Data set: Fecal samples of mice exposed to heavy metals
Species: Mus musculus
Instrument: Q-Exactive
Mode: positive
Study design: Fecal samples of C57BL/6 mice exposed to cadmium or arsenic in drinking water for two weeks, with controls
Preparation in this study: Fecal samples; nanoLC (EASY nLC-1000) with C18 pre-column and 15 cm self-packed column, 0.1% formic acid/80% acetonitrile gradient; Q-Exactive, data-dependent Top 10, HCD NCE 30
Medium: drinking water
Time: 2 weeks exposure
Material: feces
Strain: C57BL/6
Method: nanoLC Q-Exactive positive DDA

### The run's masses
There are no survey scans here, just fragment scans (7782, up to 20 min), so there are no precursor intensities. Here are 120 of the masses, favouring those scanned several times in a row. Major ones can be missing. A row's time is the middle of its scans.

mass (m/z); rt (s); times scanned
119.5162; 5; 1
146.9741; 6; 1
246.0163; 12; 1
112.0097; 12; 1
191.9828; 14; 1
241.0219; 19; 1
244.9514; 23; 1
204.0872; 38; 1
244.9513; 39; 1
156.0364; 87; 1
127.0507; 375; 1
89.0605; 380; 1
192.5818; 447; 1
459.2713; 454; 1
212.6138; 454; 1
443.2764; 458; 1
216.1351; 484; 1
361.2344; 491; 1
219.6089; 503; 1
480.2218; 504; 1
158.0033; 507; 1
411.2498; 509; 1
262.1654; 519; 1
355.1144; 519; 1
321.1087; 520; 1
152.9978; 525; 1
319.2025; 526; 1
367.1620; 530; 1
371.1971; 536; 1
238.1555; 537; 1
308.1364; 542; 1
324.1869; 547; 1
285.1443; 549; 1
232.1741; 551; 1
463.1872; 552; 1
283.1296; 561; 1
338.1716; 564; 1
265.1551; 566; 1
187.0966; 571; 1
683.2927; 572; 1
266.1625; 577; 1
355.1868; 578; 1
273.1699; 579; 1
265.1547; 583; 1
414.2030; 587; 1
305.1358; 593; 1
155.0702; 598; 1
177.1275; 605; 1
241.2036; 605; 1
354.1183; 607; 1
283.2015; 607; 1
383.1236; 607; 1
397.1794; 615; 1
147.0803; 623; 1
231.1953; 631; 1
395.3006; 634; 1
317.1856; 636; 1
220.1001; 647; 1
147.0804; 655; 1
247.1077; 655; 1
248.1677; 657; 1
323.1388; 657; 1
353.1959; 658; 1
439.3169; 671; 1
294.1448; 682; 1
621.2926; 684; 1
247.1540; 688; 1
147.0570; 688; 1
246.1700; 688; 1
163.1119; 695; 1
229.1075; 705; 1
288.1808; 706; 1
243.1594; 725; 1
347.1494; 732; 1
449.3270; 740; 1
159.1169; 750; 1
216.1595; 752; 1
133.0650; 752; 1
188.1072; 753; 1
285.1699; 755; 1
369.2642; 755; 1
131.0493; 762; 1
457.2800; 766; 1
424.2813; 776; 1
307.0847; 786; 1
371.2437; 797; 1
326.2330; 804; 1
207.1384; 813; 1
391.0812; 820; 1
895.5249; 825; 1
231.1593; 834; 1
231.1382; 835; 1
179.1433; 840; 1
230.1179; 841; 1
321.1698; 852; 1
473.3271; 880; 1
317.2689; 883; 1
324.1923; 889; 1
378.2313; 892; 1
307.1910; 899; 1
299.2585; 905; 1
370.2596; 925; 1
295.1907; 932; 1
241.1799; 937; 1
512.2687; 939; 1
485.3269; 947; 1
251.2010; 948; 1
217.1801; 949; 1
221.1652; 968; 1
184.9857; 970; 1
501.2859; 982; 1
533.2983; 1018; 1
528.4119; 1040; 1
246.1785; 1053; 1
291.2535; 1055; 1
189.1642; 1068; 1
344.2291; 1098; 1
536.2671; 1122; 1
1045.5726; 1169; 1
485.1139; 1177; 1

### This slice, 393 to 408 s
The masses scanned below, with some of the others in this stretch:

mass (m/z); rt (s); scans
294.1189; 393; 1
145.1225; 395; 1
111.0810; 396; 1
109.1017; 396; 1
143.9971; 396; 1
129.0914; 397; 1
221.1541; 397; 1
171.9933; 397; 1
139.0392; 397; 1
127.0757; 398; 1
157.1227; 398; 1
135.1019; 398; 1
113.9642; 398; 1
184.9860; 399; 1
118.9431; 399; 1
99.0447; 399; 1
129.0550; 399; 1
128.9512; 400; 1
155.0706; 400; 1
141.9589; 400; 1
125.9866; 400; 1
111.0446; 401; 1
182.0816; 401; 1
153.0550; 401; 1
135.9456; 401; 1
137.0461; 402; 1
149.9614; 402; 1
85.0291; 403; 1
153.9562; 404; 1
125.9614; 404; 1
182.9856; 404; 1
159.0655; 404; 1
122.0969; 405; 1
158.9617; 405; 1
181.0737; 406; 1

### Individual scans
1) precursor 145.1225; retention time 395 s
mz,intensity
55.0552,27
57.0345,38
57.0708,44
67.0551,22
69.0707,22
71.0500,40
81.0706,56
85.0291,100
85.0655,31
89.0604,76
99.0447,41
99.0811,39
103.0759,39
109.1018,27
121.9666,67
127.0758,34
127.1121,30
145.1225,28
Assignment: Ion C8H17O2+, likely [M+H]+ of C8H16O2; structure open.
Fragment ions: 55.0552 C4H7+ (C4H10O2 lost); 57.0345 C3H5O+ (C5H12O lost); 57.0708 C4H9+ (C4H8O2 lost); 67.0551 C5H7+; 69.0707 C5H9+ (C3H8O2 lost); 71.0500 C4H7O+ (C4H10O lost); 81.0706 C6H9+; 85.0655 C5H9O+ (C3H8O lost); 99.0811 C6H11O+ (C2H6O lost); 103.0759 C5H11O2+ (C3H6 lost); 109.1018 C8H13+ (2 H2O lost); 127.1121 C8H15O+ (H2O lost); 145.1225 C8H17O2+ (precursor)
Chance of each structure for C8H16O2 [M+H]+: octanoate, CCCCCCCC(=O)O, p=0.25; 5-Methylheptanoic acid, CCC(C)CCCC(=O)O, p=0.05; something else, p=0.70

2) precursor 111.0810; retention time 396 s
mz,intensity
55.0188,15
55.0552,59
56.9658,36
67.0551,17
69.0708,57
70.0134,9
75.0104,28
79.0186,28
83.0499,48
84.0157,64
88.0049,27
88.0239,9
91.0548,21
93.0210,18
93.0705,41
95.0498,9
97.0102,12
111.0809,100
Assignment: Ion C7H11O+, likely [M+H]+ of C7H10O; structure open.
Fragment ions: 55.0188 C3H3O+ (C4H8 lost); 55.0552 C4H7+ (C3H4O lost); 67.0551 C5H7+ (C2H4O lost); 69.0708 C5H9+ (C2H2O lost); 83.0499 C5H7O+ (C2H4 lost); 93.0705 C7H9+ (H2O lost); 95.0498 C6H7O+ (CH4 lost); 111.0809 C7H11O+ (precursor)

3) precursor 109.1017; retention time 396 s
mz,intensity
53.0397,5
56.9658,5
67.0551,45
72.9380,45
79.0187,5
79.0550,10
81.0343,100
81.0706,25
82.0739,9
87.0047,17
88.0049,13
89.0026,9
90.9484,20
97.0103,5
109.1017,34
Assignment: Tentative composition C8H13+. The call may need more than this one scan.

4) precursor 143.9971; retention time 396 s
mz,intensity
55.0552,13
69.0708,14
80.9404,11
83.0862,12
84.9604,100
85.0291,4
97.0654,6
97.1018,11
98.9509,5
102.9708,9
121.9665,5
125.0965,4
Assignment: No annotation.

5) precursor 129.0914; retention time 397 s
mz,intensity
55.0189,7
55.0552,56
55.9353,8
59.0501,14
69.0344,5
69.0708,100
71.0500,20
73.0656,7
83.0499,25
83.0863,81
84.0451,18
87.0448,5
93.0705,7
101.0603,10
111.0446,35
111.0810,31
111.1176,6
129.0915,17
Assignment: Ion C7H13O2+, likely [M+H]+ of C7H12O2; structure open.
Fragment ions: 55.0189 C3H3O+ (C4H10O lost); 55.0552 C4H7+ (C3H6O2 lost); 59.0501 C3H7O+ (C4H6O lost); 69.0344 C4H5O+ (C3H8O lost); 69.0708 C5H9+ (C2H4O2 lost); 71.0500 C4H7O+ (C3H6O lost); 73.0656 C4H9O+ (C3H4O lost); 83.0499 C5H7O+ (C2H6O lost); 83.0863 C6H11+ (CH2O2 lost); 87.0448 C4H7O2+ (C3H6 lost); 93.0705 C7H9+ (2 H2O lost); 101.0603 C5H9O2+ (C2H4 lost); 111.0810 C7H11O+ (H2O lost); 129.0915 C7H13O2+ (precursor)

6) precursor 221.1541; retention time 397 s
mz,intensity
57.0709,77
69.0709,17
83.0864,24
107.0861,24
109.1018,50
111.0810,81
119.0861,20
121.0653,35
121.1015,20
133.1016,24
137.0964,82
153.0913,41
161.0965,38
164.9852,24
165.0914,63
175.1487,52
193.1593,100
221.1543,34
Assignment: The ion is C14H21O2+.
Fragment ions: 57.0709 C4H9+ (C10H12O2 lost); 69.0709 C5H9+ (C9H12O2 lost); 83.0864 C6H11+ (C8H10O2 lost); 107.0861 C8H11+ (C6H10O2 lost); 109.1018 C8H13+ (C6H8O2 lost); 111.0810 C7H11O+ (C7H10O lost); 119.0861 C9H11+ (C5H10O2 lost); 121.0653 C8H9O+ (C6H12O lost); 121.1015 C9H13+ (C5H8O2 lost); 133.1016 C10H13+ (C4H8O2 lost); 137.0964 C9H13O+ (C5H8O lost); 153.0913 C9H13O2+ (C5H8 lost); 161.0965 C11H13O+ (C3H8O lost); 165.0914 C10H13O2+ (C4H8 lost); 175.1487 C13H19+ (CH2O2 lost); 193.1593 C13H21O+ (CO lost); 221.1543 C14H21O2+ (precursor)

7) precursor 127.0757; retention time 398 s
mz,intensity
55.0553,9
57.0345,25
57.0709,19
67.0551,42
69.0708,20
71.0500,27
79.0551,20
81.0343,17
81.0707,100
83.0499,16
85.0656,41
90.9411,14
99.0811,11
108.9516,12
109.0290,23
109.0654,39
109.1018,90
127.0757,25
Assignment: Ion C7H11O2+, likely [M+H]+ of C7H10O2; structure open.
Fragment ions: 55.0553 C4H7+ (C3H4O2 lost); 57.0345 C3H5O+ (C4H6O lost); 57.0709 C4H9+ (C3H2O2 lost); 67.0551 C5H7+ (C2H4O2 lost); 69.0708 C5H9+ (C2H2O2 lost); 71.0500 C4H7O+ (C3H4O lost); 79.0551 C6H7+ (CH4O2 lost); 81.0343 C5H5O+ (C2H6O lost); 81.0707 C6H9+ (CH2O2 lost); 83.0499 C5H7O+ (C2H4O lost); 85.0656 C5H9O+ (C2H2O lost); 99.0811 C6H11O+ (CO lost); 109.0654 C7H9O+ (H2O lost); 127.0757 C7H11O2+ (precursor)

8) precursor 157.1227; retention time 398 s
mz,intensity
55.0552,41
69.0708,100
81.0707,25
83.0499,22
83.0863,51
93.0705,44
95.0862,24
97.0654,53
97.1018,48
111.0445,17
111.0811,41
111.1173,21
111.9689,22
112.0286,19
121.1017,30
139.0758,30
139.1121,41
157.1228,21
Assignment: Ion C9H17O2+, likely [M+H]+ of C9H16O2; structure open.
Fragment ions: 55.0552 C4H7+ (C5H10O2 lost); 69.0708 C5H9+ (C4H8O2 lost); 81.0707 C6H9+ (C3H8O2 lost); 83.0499 C5H7O+ (C4H10O lost); 83.0863 C6H11+ (C3H6O2 lost); 93.0705 C7H9+; 95.0862 C7H11+ (C2H6O2 lost); 97.0654 C6H9O+ (C3H8O lost); 97.1018 C7H13+ (C2H4O2 lost); 111.0811 C7H11O+ (C2H6O lost); 111.1173 C8H15+ (CH2O2 lost); 121.1017 C9H13+ (2 H2O lost); 139.1121 C9H15O+ (H2O lost); 157.1228 C9H17O2+ (precursor)

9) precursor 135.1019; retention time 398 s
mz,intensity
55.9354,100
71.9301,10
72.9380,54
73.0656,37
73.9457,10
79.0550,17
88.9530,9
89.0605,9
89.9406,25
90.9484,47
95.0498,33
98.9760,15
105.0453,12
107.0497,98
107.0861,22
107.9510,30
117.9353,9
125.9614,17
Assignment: Ion C6H15O3+, likely [M+H]+ of C6H14O3; structure open. Much of the strong signal is not assigned to this ion.

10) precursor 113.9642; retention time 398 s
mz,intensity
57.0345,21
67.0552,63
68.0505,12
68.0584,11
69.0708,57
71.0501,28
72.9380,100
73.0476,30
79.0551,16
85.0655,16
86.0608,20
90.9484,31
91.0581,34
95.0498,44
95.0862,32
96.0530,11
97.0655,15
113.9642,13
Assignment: Reads as iron adduct ion (FeC2H4NO+). This scan alone may not settle the call.

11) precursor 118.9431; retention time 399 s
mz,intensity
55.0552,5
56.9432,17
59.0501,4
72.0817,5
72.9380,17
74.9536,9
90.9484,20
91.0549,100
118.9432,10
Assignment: Reads as iron adduct ion (FeCH3O3+).

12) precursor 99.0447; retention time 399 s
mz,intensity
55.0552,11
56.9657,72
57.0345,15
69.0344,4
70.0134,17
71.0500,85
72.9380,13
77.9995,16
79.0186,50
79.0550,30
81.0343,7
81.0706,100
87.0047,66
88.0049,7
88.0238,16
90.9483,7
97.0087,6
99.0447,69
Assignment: Tentative composition C5H7O2+. Much of the strong signal is not assigned to this ion.

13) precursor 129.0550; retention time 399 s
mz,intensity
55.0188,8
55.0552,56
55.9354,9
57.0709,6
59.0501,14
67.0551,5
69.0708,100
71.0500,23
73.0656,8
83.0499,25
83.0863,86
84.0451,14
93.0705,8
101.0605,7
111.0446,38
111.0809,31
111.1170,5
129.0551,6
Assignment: Ion C6H9O3+, likely [M+H]+ of C6H8O3; structure open.
Fragment ions: 55.0188 C3H3O+ (C3H6O2 lost); 55.0552 C4H7+ (C2H2O3 lost); 57.0709 C4H9+ (C2O3 lost); 59.0501 C3H7O+ (C3H2O2 lost); 67.0551 C5H7+ (CH2O3 lost); 71.0500 C4H7O+ (C2H2O2 lost); 73.0656 C4H9O+ (C2O2 lost); 83.0499 C5H7O+ (CH2O2 lost); 101.0605 C5H9O2+ (CO lost); 111.0446 C6H7O2+ (H2O lost); 129.0551 C6H9O3+ (precursor)

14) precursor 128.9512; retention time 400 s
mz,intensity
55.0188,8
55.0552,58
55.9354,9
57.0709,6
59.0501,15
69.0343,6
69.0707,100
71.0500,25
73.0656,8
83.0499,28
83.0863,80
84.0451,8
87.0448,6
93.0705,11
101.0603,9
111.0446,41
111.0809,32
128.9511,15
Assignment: Tentative composition C2H3Cl2O2+. The call may need more than this one scan. Much of the strong signal is not assigned to this ion.

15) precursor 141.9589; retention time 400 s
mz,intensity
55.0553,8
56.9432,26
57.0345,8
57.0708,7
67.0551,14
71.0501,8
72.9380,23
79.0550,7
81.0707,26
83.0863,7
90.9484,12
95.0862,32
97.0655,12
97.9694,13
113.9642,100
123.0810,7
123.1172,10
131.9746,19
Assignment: Reads as iron adduct ion (FeC3H4NO2+).

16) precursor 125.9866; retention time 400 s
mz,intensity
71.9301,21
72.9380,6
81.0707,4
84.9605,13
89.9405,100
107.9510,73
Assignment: Reads as inorganic or metal-containing ion.

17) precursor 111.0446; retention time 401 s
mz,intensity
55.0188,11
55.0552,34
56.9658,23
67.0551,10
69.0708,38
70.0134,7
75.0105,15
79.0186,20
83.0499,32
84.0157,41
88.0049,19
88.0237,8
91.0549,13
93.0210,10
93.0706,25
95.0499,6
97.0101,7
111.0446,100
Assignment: Tentative composition C6H7O2+. This scan alone may not settle the call.

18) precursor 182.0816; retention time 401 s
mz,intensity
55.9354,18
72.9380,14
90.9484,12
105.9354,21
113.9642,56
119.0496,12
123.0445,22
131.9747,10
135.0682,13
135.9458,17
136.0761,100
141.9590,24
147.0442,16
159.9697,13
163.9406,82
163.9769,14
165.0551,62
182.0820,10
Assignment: Likely Tyrosine, NC(Cc1ccc(O)cc1)C(=O)O (C9H11NO3, [M+H]+). Much of the strong signal is not assigned to this ion.

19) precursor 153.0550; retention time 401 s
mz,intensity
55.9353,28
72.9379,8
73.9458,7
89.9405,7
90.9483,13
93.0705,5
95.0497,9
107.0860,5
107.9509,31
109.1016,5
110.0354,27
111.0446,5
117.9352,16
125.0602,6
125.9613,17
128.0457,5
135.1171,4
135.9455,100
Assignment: The ion is C8H9O3+. Another ion of the same compound would help confirm this. Much of the strong signal is not assigned to this ion.

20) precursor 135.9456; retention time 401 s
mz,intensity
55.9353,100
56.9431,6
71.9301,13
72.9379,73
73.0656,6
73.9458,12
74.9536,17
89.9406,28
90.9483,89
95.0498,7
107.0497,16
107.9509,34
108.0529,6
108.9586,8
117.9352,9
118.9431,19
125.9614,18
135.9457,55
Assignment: Reads as inorganic or metal-containing ion.

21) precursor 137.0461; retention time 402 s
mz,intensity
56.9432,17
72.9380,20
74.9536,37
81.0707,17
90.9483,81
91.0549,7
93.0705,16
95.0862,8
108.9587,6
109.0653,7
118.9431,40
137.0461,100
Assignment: Tentative composition C5H5N4O+. Much of the strong signal is not assigned to this ion.

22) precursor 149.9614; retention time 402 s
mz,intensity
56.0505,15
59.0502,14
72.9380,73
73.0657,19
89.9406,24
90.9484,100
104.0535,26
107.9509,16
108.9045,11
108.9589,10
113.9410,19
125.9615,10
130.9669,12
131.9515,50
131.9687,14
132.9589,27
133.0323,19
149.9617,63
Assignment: Reads as inorganic or metal-containing ion.

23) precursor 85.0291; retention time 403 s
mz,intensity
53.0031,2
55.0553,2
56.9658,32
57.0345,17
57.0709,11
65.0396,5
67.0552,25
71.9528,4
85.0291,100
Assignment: Mass differences fit CO to 57.0345. Small ions: 57.0345 C3H5O+.

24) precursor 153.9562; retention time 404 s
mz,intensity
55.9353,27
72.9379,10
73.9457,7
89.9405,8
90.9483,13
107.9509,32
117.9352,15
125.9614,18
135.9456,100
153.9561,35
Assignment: Reads as inorganic or metal-containing ion.

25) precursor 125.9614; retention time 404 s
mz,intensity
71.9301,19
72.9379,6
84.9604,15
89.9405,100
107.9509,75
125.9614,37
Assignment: Reads as inorganic or metal-containing ion.

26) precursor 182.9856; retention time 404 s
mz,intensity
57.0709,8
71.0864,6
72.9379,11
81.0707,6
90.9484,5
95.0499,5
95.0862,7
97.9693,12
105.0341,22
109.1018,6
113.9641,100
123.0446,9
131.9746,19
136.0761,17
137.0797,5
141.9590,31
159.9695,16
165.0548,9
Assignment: Reads as iron adduct ion (FeC5H7N2O2+).

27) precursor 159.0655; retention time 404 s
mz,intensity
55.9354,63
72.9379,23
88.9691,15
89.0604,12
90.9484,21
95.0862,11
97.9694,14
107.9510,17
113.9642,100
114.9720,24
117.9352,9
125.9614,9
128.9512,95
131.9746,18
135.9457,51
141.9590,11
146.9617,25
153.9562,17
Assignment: Ion C7H11O4+, likely [M+H]+ of C7H10O4; structure open. Much of the strong signal is not assigned to this ion.

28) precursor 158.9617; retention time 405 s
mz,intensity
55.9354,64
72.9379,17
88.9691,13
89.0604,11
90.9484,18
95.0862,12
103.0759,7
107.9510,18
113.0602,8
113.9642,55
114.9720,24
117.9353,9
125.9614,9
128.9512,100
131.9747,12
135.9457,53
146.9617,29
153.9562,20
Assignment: Reads as salt cluster ion.

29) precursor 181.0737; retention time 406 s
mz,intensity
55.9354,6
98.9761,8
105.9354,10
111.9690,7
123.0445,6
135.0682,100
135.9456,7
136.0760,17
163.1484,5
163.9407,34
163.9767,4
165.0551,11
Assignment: Mass differences fit CH2O2 to 135.0682. Small ions: 123.0445 C7H7O2+.

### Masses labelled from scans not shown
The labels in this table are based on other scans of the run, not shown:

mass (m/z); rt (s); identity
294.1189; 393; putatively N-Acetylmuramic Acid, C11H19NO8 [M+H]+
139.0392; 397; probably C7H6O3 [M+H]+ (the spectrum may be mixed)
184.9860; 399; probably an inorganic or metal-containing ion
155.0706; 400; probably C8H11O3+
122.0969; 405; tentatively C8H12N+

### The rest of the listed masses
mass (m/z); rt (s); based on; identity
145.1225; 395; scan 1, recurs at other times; probably C8H16O2 [M+H]+ (perhaps background, or a peak's tail)
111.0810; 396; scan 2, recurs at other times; probably C7H10O [M+H]+ (perhaps background, or a peak's tail)
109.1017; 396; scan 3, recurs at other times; tentatively C8H13+ (perhaps background, or a peak's tail)
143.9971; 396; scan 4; no label
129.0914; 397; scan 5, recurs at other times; probably C7H12O2 [M+H]+ (perhaps background, or a peak's tail)
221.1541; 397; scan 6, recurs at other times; C14H21O2+ (perhaps background, or a peak's tail)
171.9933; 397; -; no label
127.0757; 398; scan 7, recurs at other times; probably C7H10O2 [M+H]+ (perhaps background, or a peak's tail)
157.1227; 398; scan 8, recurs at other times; probably C9H16O2 [M+H]+ (perhaps background, or a peak's tail)
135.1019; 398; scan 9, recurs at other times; probably C6H14O3 [M+H]+ (the spectrum may be mixed) (perhaps background, or a peak's tail)
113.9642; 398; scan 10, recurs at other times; probably an iron adduct ion (perhaps background, or a peak's tail)
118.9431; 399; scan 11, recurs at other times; probably an iron adduct ion (perhaps background, or a peak's tail)
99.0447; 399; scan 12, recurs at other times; tentatively C5H7O2+ (the spectrum may be mixed) (perhaps background, or a peak's tail)
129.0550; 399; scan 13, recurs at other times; probably C6H8O3 [M+H]+ (perhaps background, or a peak's tail)
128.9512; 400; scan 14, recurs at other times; tentatively C2H3Cl2O2+ (the spectrum may be mixed) (perhaps background, or a peak's tail)
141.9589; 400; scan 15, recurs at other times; probably an iron adduct ion (perhaps background, or a peak's tail)
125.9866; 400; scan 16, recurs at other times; probably an inorganic or metal-containing ion (perhaps background, or a peak's tail)
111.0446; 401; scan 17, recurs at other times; tentatively C6H7O2+ (perhaps background, or a peak's tail)
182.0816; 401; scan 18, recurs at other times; likely Tyrosine, C9H11NO3 [M+H]+ (the spectrum may be mixed) (perhaps background, or a peak's tail)
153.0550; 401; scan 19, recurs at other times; probably C8H9O3+ (the spectrum may be mixed) (perhaps background, or a peak's tail)
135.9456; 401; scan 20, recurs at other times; probably an inorganic or metal-containing ion (perhaps background, or a peak's tail)
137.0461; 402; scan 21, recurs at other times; tentatively C5H5N4O+ (the spectrum may be mixed) (perhaps background, or a peak's tail)
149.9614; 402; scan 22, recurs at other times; probably an inorganic or metal-containing ion (perhaps background, or a peak's tail)
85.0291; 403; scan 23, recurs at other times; no label (perhaps background, or a peak's tail)
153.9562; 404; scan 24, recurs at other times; probably an inorganic or metal-containing ion (perhaps background, or a peak's tail)
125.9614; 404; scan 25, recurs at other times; probably an inorganic or metal-containing ion (perhaps background, or a peak's tail)
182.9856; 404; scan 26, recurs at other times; probably an iron adduct ion (perhaps background, or a peak's tail)
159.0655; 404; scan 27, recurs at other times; probably C7H10O4 [M+H]+ (the spectrum may be mixed) (perhaps background, or a peak's tail)
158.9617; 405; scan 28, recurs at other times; probably a salt cluster ion (perhaps background, or a peak's tail)
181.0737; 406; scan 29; no label